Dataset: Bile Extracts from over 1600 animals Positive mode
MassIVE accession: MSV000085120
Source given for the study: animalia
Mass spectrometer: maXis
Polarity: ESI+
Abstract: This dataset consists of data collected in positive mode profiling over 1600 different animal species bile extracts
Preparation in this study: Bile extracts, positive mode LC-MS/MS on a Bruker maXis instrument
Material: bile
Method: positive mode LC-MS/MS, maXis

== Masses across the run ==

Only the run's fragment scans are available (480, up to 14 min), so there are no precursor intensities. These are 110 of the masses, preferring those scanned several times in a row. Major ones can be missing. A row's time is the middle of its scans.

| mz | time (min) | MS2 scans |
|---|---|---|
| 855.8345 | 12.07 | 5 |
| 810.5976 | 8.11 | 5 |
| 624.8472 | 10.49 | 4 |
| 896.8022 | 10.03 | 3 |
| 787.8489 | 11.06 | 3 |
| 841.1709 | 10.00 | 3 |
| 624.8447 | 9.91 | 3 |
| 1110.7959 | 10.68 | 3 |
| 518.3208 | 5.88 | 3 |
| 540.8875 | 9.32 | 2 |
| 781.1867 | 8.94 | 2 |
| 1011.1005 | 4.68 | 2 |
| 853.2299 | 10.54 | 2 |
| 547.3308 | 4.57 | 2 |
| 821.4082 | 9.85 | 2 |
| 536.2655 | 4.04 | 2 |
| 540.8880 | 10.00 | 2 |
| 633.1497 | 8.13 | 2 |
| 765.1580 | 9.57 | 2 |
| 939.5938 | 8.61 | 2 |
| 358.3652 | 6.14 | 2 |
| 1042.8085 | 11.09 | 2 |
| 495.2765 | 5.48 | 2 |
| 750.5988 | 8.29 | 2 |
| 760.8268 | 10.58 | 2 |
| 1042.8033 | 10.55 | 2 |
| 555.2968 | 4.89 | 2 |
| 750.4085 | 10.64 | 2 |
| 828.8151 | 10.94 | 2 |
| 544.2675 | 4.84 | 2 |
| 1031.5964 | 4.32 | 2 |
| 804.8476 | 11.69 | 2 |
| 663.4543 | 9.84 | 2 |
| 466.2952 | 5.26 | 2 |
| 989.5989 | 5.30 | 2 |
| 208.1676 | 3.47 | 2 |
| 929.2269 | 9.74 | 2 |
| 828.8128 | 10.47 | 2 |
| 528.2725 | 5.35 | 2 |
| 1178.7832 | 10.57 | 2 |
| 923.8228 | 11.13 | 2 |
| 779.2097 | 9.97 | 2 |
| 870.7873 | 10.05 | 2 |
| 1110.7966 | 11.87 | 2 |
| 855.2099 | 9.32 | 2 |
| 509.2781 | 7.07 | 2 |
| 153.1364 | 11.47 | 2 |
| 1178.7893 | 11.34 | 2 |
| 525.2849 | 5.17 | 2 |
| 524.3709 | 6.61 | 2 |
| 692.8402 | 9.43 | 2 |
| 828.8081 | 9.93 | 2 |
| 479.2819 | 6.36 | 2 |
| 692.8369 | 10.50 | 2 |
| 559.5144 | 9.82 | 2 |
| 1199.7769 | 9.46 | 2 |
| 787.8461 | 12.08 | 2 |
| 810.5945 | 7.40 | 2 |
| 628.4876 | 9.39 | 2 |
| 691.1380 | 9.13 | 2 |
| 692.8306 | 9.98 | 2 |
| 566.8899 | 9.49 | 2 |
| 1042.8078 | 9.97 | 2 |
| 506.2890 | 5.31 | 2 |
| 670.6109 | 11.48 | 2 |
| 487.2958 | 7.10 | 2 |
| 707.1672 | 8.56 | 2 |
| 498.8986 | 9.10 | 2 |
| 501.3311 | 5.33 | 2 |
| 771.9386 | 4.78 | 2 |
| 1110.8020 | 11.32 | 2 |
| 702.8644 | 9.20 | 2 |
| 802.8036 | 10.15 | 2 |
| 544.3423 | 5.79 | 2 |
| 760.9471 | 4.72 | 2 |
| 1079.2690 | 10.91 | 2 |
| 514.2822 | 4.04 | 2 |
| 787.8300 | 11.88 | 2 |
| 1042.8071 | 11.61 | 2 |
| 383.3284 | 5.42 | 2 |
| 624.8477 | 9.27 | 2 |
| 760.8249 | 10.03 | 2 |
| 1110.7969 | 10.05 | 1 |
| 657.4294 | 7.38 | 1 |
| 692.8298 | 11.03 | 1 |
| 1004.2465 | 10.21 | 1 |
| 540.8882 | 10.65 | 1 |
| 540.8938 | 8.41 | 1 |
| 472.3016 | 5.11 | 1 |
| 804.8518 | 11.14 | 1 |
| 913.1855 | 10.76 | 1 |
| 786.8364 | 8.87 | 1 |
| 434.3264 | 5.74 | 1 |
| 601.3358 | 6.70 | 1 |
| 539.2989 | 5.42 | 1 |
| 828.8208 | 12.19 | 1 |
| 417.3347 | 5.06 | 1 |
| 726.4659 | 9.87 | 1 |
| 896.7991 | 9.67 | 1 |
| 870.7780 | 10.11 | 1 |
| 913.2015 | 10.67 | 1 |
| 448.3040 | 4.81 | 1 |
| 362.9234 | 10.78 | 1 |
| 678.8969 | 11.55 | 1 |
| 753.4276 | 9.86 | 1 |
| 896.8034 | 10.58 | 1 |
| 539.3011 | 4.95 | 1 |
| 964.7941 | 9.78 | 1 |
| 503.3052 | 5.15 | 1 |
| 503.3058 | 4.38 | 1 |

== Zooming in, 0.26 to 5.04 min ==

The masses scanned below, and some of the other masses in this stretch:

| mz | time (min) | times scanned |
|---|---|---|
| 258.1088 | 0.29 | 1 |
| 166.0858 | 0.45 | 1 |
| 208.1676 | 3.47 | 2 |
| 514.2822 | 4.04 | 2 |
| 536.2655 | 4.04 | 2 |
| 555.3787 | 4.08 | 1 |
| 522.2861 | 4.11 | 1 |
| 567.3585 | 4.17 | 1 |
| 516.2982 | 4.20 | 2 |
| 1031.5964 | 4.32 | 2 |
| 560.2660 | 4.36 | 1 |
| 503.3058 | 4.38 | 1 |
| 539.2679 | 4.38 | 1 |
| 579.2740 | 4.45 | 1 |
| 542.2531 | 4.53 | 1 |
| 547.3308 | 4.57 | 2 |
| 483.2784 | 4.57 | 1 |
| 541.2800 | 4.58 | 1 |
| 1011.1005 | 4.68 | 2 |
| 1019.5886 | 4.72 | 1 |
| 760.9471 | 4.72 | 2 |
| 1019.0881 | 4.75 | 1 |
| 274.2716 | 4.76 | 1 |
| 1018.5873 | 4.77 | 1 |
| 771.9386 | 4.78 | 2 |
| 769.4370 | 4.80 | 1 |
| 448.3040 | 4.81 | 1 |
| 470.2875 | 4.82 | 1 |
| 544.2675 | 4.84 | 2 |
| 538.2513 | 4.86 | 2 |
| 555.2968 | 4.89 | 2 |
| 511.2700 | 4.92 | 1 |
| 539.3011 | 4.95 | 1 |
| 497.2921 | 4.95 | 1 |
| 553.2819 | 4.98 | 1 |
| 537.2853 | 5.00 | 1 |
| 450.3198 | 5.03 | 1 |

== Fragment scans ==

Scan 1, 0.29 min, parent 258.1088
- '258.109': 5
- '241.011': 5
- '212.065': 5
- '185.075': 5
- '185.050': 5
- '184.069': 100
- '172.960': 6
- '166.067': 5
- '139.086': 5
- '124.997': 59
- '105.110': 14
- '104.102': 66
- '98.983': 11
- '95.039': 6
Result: Ion formula C8H21NO6P+; adduct and structure open. A better scan would help confirm this. Much of the strong signal is not assigned to this ion.

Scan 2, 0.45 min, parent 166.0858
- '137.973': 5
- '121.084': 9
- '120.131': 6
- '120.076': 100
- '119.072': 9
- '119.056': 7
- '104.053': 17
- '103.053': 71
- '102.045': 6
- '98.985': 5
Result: Best ion formula, uncertain: C9H12NO2+. A better scan would help confirm this. Much of the strong signal is not assigned to this ion.

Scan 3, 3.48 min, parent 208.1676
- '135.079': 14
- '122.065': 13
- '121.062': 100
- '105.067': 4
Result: Ion formula C13H22NO+; adduct and structure open. A better scan would help confirm this. Much of the strong signal is not assigned to this ion.

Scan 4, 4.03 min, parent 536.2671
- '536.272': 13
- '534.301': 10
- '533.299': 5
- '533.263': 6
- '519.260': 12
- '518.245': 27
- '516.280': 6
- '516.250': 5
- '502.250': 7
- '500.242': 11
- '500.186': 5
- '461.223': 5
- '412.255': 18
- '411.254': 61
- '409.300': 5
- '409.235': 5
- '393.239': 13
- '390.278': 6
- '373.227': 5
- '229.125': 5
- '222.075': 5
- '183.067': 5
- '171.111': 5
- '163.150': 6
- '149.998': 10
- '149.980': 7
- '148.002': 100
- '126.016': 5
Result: Best ion formula, uncertain: C26H43NNaO7S+. Estimated probability 0.84. Class: Steroids and steroid derivatives.
Annotated peaks: 229.125 C12H21O2S+ | 183.067 C6H15O4S+ | 149.998 C5H5NNaOS+ | 149.980 C4HNNaO4+ | 126.016 C3H5NNaO3+

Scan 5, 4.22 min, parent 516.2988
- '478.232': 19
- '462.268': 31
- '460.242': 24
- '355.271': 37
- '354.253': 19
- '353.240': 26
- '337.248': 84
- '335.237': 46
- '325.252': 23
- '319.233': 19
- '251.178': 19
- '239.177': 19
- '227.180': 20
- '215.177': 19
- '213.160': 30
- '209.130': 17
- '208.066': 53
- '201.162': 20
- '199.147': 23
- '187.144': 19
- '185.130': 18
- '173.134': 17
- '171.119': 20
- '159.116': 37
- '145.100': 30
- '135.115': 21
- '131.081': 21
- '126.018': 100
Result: Likely formula C26H45NO7S ([M+H]+, ion C26H46NO7S+). Estimated probability 0.82.
Annotated peaks: 462.268 C26H40NO4S+ (3 H2O lost) | 325.252 C23H33O+ | 251.178 C19H23+ | 239.177 C18H23+ | 227.180 C17H23+ | 201.162 C15H21+ | 199.147 C15H19+ | 185.130 C14H17+ | 173.134 C13H17+ | 171.119 C10H19S+ | 159.116 C12H15+ | 145.100 C11H13+ | 126.018 C5H4NO3+
Chance of each structure for C26H45NO7S [M+H]+: CC(CCC(=O)NCCS(=O)(=O)O)C1CCC2C3(O)CCC4CC(O)CCC4(C)C3CC(O)C12C (0.07) | taurohyocholic acid, CC(CCC(=O)NCCS(=O)(=O)O)C1CCC2C3C(O)C(O)C4CC(O)CCC4(C)C3CCC12C (0.07) | Taurocholic acid, CC(CCC(=O)NCCS(=O)(=O)O)C1CCC2C3C(O)CC4CC(O)CCC4(C)C3CC(O)C12C (0.05) | none of these (0.81)

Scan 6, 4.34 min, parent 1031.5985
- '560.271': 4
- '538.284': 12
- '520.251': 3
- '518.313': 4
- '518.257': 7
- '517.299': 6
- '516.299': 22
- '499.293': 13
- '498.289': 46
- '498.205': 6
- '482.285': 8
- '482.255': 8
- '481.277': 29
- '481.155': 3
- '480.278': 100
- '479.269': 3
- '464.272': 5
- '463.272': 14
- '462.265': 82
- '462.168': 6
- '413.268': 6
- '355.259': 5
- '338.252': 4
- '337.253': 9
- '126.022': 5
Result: Ion formula C52H91N2O14S2+; adduct and structure open. Estimated probability 1.00.
Annotated peaks: 355.259 C19H35N2O4+ | 126.022 C2H8NO3S+

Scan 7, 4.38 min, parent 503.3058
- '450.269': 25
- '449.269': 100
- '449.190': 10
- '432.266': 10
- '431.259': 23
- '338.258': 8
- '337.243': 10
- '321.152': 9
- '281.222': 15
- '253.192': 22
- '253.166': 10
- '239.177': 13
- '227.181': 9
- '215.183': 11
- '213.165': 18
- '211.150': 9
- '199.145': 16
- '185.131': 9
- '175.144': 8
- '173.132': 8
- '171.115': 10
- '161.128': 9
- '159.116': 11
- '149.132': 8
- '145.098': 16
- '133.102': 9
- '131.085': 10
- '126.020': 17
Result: Not annotated.

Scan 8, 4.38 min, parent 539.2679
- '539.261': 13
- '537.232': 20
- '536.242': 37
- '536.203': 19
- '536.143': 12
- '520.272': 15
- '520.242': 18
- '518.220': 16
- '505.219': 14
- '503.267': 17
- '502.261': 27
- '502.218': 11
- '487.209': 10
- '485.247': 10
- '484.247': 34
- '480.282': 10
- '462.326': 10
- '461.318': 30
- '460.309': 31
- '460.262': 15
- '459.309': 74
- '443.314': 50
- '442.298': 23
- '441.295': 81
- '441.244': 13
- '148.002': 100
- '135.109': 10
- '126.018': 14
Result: Likely formula C26H44O8S ([M+Na]+, ion C26H44NaO8S+). A better scan would help confirm this. Estimated probability 0.77.
Annotated peaks: 539.261 C26H44NaO8S+ precursor | 459.309 C26H44NaO5+ (SO3 lost) | 443.314 C26H44NaO4+ (O4S lost) | 441.295 C26H42NaO4+ (H2O4S lost)

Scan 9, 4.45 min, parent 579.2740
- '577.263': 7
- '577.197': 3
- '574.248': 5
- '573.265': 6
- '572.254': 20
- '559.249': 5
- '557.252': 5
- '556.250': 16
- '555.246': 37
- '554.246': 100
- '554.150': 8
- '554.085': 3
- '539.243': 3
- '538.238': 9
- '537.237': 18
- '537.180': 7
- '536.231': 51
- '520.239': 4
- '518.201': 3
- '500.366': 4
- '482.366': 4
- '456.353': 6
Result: Best ion formula, uncertain: C29H48KO7S+. This ion alone may not settle the call. Much of the strong signal is not assigned to this ion.

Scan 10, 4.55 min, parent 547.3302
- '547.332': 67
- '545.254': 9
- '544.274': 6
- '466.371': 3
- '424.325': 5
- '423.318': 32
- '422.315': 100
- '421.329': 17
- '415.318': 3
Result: Best ion formula, uncertain: C28H51O8S+. A better scan would help confirm this.

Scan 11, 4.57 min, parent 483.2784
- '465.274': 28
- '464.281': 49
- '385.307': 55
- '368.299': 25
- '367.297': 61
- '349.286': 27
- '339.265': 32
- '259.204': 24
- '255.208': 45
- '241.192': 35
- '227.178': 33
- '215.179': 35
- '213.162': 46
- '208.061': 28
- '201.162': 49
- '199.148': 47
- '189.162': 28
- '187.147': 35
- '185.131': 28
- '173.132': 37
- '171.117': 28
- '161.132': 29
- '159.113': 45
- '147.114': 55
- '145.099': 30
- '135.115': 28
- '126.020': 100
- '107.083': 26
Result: Likely formula C26H46O8S ([M+H-2H2O]+, ion C26H43O6S+). A better scan would help confirm this. Estimated probability 0.88.
Annotated peaks: 385.307 C26H41O2+ (H2O4S lost) | 339.265 C24H35O+ | 259.204 C18H27O+ | 255.208 C19H27+ | 227.178 C17H23+ | 215.179 C16H23+ | 213.162 C16H21+ | 201.162 C15H21+ | 199.148 C15H19+ | 189.162 C14H21+ | 187.147 C14H19+ | 185.131 C14H17+ | 173.132 C13H17+ | 171.117 C13H15+ | 161.132 C12H17+ | 135.115 C10H15+

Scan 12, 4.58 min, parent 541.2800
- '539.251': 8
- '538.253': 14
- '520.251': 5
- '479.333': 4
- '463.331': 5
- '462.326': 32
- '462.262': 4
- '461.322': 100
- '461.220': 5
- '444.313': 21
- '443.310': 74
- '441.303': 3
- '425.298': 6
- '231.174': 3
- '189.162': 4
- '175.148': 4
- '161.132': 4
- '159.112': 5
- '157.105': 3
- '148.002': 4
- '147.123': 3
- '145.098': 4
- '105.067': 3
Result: Likely CC(CCC(CCO)OS(=O)(=O)O)C1CCC2C3C(O)CC4CC(O)CCC4(C)C3CC(O)C12C or a close isomer (C26H46O8S, [M+Na]+). Estimated probability 0.74.
Annotated peaks: 461.322 C26H46NaO5+ (SO3 lost) | 443.310 C26H44NaO4+ (H2O4S lost)

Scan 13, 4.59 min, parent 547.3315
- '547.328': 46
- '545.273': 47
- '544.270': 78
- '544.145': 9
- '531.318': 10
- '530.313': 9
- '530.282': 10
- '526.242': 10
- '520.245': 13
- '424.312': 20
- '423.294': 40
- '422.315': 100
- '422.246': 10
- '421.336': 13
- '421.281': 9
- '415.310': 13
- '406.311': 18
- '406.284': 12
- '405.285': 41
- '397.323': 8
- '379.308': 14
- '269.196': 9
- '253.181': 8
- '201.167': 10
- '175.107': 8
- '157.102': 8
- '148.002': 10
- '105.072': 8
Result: Best ion formula, uncertain: C28H51O8S+. A better scan would help confirm this. Much of the strong signal is not assigned to this ion.

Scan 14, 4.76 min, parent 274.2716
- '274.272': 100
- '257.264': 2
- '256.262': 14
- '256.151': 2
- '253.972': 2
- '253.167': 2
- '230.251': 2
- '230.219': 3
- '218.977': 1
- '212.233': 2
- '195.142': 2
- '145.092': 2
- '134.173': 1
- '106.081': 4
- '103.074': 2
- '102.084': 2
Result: Ion formula C16H36NO2+; adduct and structure open. A better scan would help confirm this.

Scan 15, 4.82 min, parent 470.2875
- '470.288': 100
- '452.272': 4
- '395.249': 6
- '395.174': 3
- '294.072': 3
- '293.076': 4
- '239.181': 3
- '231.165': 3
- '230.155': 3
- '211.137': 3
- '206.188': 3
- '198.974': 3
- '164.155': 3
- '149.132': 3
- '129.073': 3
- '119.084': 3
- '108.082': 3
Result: Best ion formula, uncertain: C26H41NNaO5+. A better scan would help confirm this.

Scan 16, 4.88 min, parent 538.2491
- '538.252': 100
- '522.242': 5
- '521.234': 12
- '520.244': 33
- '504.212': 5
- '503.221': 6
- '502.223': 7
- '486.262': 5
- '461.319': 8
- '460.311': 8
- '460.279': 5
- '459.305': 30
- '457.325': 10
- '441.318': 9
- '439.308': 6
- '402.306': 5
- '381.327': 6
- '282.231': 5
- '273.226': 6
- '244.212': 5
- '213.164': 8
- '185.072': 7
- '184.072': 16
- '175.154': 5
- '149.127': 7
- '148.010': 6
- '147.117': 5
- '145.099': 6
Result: Low-mass fragments fit 149.127 C6H17N2O2+, 147.117 C11H15+.

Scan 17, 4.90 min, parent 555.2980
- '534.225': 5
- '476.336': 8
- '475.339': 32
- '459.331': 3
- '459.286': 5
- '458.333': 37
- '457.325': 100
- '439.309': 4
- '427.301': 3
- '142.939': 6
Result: Likely formula C27H48O8S ([M+Na]+, ion C27H48NaO8S+). Estimated probability 0.92.
Annotated peaks: 475.339 C27H48NaO5+ (SO3 lost) | 459.286 C26H44NaO3S+ (CH4O5 lost) | 457.325 C27H46NaO4+ (H2O4S lost)
Chance of each structure for C27H48O8S [M+Na]+: CC(CO)C(CCC(C)C1CCC2C3C(O)CC4CC(O)CCC4(C)C3CC(O)C12C)OS(=O)(=O)O (in silico) (0.07) | CC(CCCC(CO)CO)C1CCC2C3C(O)CC4CC(OS(=O)(=O)O)CCC4(C)C3CC(O)C12C (0.03) | none of these (0.90)

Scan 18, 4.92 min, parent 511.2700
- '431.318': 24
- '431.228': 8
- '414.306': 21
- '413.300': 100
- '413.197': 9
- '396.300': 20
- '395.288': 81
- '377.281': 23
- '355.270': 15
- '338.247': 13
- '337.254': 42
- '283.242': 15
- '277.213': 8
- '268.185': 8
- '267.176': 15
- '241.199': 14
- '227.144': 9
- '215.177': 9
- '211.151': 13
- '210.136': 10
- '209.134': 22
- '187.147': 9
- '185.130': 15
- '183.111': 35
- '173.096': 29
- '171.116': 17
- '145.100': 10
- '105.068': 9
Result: Ion formula C27H43O7S+; adduct and structure open. Much of the strong signal is not assigned to this ion.

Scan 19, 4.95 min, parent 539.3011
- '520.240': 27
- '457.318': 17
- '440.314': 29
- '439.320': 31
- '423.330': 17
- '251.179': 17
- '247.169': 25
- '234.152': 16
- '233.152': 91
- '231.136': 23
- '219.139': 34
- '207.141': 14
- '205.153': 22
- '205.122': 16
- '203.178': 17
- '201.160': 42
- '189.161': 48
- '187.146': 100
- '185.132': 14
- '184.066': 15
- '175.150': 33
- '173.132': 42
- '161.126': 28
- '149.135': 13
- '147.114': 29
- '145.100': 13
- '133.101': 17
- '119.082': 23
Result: Likely formula C27H48O7S ([M+Na]+, ion C27H48NaO7S+). A better scan would help confirm this. Estimated probability 0.78.
Annotated peaks: 457.318 C25H45O7+ (C2H3NaS lost) | 219.139 C14H19O2+ | 207.141 C10H23O2S+ | 205.122 C13H17O2+ | 185.132 C14H17+ | 175.150 C10H23S+ | 173.132 C13H17+ | 133.101 C10H13+

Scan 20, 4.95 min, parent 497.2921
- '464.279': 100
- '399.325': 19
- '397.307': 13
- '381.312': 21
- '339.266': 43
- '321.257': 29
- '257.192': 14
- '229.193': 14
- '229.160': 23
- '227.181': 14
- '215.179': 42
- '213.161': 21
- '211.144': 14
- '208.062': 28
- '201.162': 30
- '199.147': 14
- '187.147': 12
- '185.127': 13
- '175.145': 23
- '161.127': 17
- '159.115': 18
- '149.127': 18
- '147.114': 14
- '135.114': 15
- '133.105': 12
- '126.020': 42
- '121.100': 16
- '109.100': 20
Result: Ion formula C27H45O6S+; adduct and structure open. A better scan would help confirm this. Much of the strong signal is not assigned to this ion.

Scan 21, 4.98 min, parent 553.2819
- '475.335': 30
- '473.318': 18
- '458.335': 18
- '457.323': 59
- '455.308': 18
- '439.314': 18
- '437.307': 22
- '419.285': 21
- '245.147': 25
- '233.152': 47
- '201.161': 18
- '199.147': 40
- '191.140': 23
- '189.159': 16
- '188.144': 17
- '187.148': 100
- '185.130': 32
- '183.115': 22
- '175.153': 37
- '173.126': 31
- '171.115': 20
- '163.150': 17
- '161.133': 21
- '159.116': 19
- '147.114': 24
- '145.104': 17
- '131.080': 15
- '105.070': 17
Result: Best ion formula, uncertain: C27H46NaO8S+. This ion alone may not settle the call. Estimated probability 0.72.
Annotated peaks: 455.308 C27H44NaO4+ (H2O4S lost) | 419.285 C22H43O5S+ | 191.140 C11H20NaO+ | 187.148 C14H19+ | 161.133 C12H17+ | 159.116 C12H15+ | 145.104 C8H17S+ | 105.070 C8H9+

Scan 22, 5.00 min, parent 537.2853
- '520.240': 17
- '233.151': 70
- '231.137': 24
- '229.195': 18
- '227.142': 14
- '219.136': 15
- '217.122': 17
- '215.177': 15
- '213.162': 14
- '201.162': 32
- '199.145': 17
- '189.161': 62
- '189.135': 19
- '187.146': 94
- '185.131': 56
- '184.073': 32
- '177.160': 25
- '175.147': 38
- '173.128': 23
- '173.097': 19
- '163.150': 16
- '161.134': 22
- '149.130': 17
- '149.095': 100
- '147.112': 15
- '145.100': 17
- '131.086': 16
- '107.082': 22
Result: Low-mass fragments fit 147.112 C6H15N2O2+, 131.086 C10H11+.

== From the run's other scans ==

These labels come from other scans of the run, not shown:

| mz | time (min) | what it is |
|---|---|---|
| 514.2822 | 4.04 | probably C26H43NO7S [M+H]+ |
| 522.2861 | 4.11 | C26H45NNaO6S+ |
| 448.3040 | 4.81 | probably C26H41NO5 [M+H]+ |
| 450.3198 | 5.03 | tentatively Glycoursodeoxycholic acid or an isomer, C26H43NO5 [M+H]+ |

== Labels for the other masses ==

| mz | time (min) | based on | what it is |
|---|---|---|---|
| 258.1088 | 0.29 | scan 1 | probably C8H21NO6P+ (the spectrum may be mixed) |
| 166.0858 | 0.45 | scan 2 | tentatively C9H12NO2+ (the spectrum may be mixed) |
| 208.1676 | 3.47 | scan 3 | probably C13H22NO+ (the spectrum may be mixed) |
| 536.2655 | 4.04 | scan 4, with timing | probably [M+Na]+ of the molecule that gives 514.2822 (C26H43NO7S) |
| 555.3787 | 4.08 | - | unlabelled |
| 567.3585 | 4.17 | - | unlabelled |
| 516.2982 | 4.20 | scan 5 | probably C26H45NO7S [M+H]+ |
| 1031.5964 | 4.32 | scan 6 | C52H91N2O14S2+ |
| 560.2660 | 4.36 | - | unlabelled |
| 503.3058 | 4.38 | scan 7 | unlabelled |
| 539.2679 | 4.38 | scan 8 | probably C26H44O8S [M+Na]+ |
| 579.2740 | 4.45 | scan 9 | tentatively C29H48KO7S+ (the spectrum may be mixed) |
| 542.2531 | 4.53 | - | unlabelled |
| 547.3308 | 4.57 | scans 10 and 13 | tentatively C28H51O8S+ |
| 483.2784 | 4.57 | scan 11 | probably C26H46O8S [M+H-2H2O]+ |
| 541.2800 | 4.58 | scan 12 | likely CC(CCC(CCO)OS(=O)(=O)O)C1CCC2C3C(O)CC4CC(O)CCC4(C)C3CC(O)C12C or an isomer, C26H46O8S [M+Na]+ |
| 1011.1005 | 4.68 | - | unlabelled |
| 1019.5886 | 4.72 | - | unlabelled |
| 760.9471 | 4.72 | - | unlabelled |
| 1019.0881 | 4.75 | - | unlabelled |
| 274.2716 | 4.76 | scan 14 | probably C16H36NO2+ |
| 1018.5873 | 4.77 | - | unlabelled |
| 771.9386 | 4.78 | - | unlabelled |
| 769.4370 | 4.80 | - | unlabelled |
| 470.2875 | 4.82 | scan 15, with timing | probably [M+Na]+ of the molecule that gives 448.3040 (C26H41NO5) |
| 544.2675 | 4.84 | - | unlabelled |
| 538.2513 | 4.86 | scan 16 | unlabelled |
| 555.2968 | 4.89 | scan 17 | probably C27H48O8S [M+Na]+ |
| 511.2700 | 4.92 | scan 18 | probably C27H43O7S+ (the spectrum may be mixed) |
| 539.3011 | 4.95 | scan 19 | probably C27H48O7S [M+Na]+ |
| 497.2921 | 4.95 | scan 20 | probably C27H45O6S+ (the spectrum may be mixed) |
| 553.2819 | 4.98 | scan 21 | tentatively C27H46NaO8S+ |
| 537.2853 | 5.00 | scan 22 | unlabelled |

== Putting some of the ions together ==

- At 4.04 min, 2 masses probably come from one molecule, C26H43NO7S: 514.2822 [M+H]+ and 536.2655 [M+Na]+.
- At 4.81 min, 2 masses probably come from one molecule, C26H41NO5: 448.3040 [M+H]+ and 470.2875 [M+Na]+.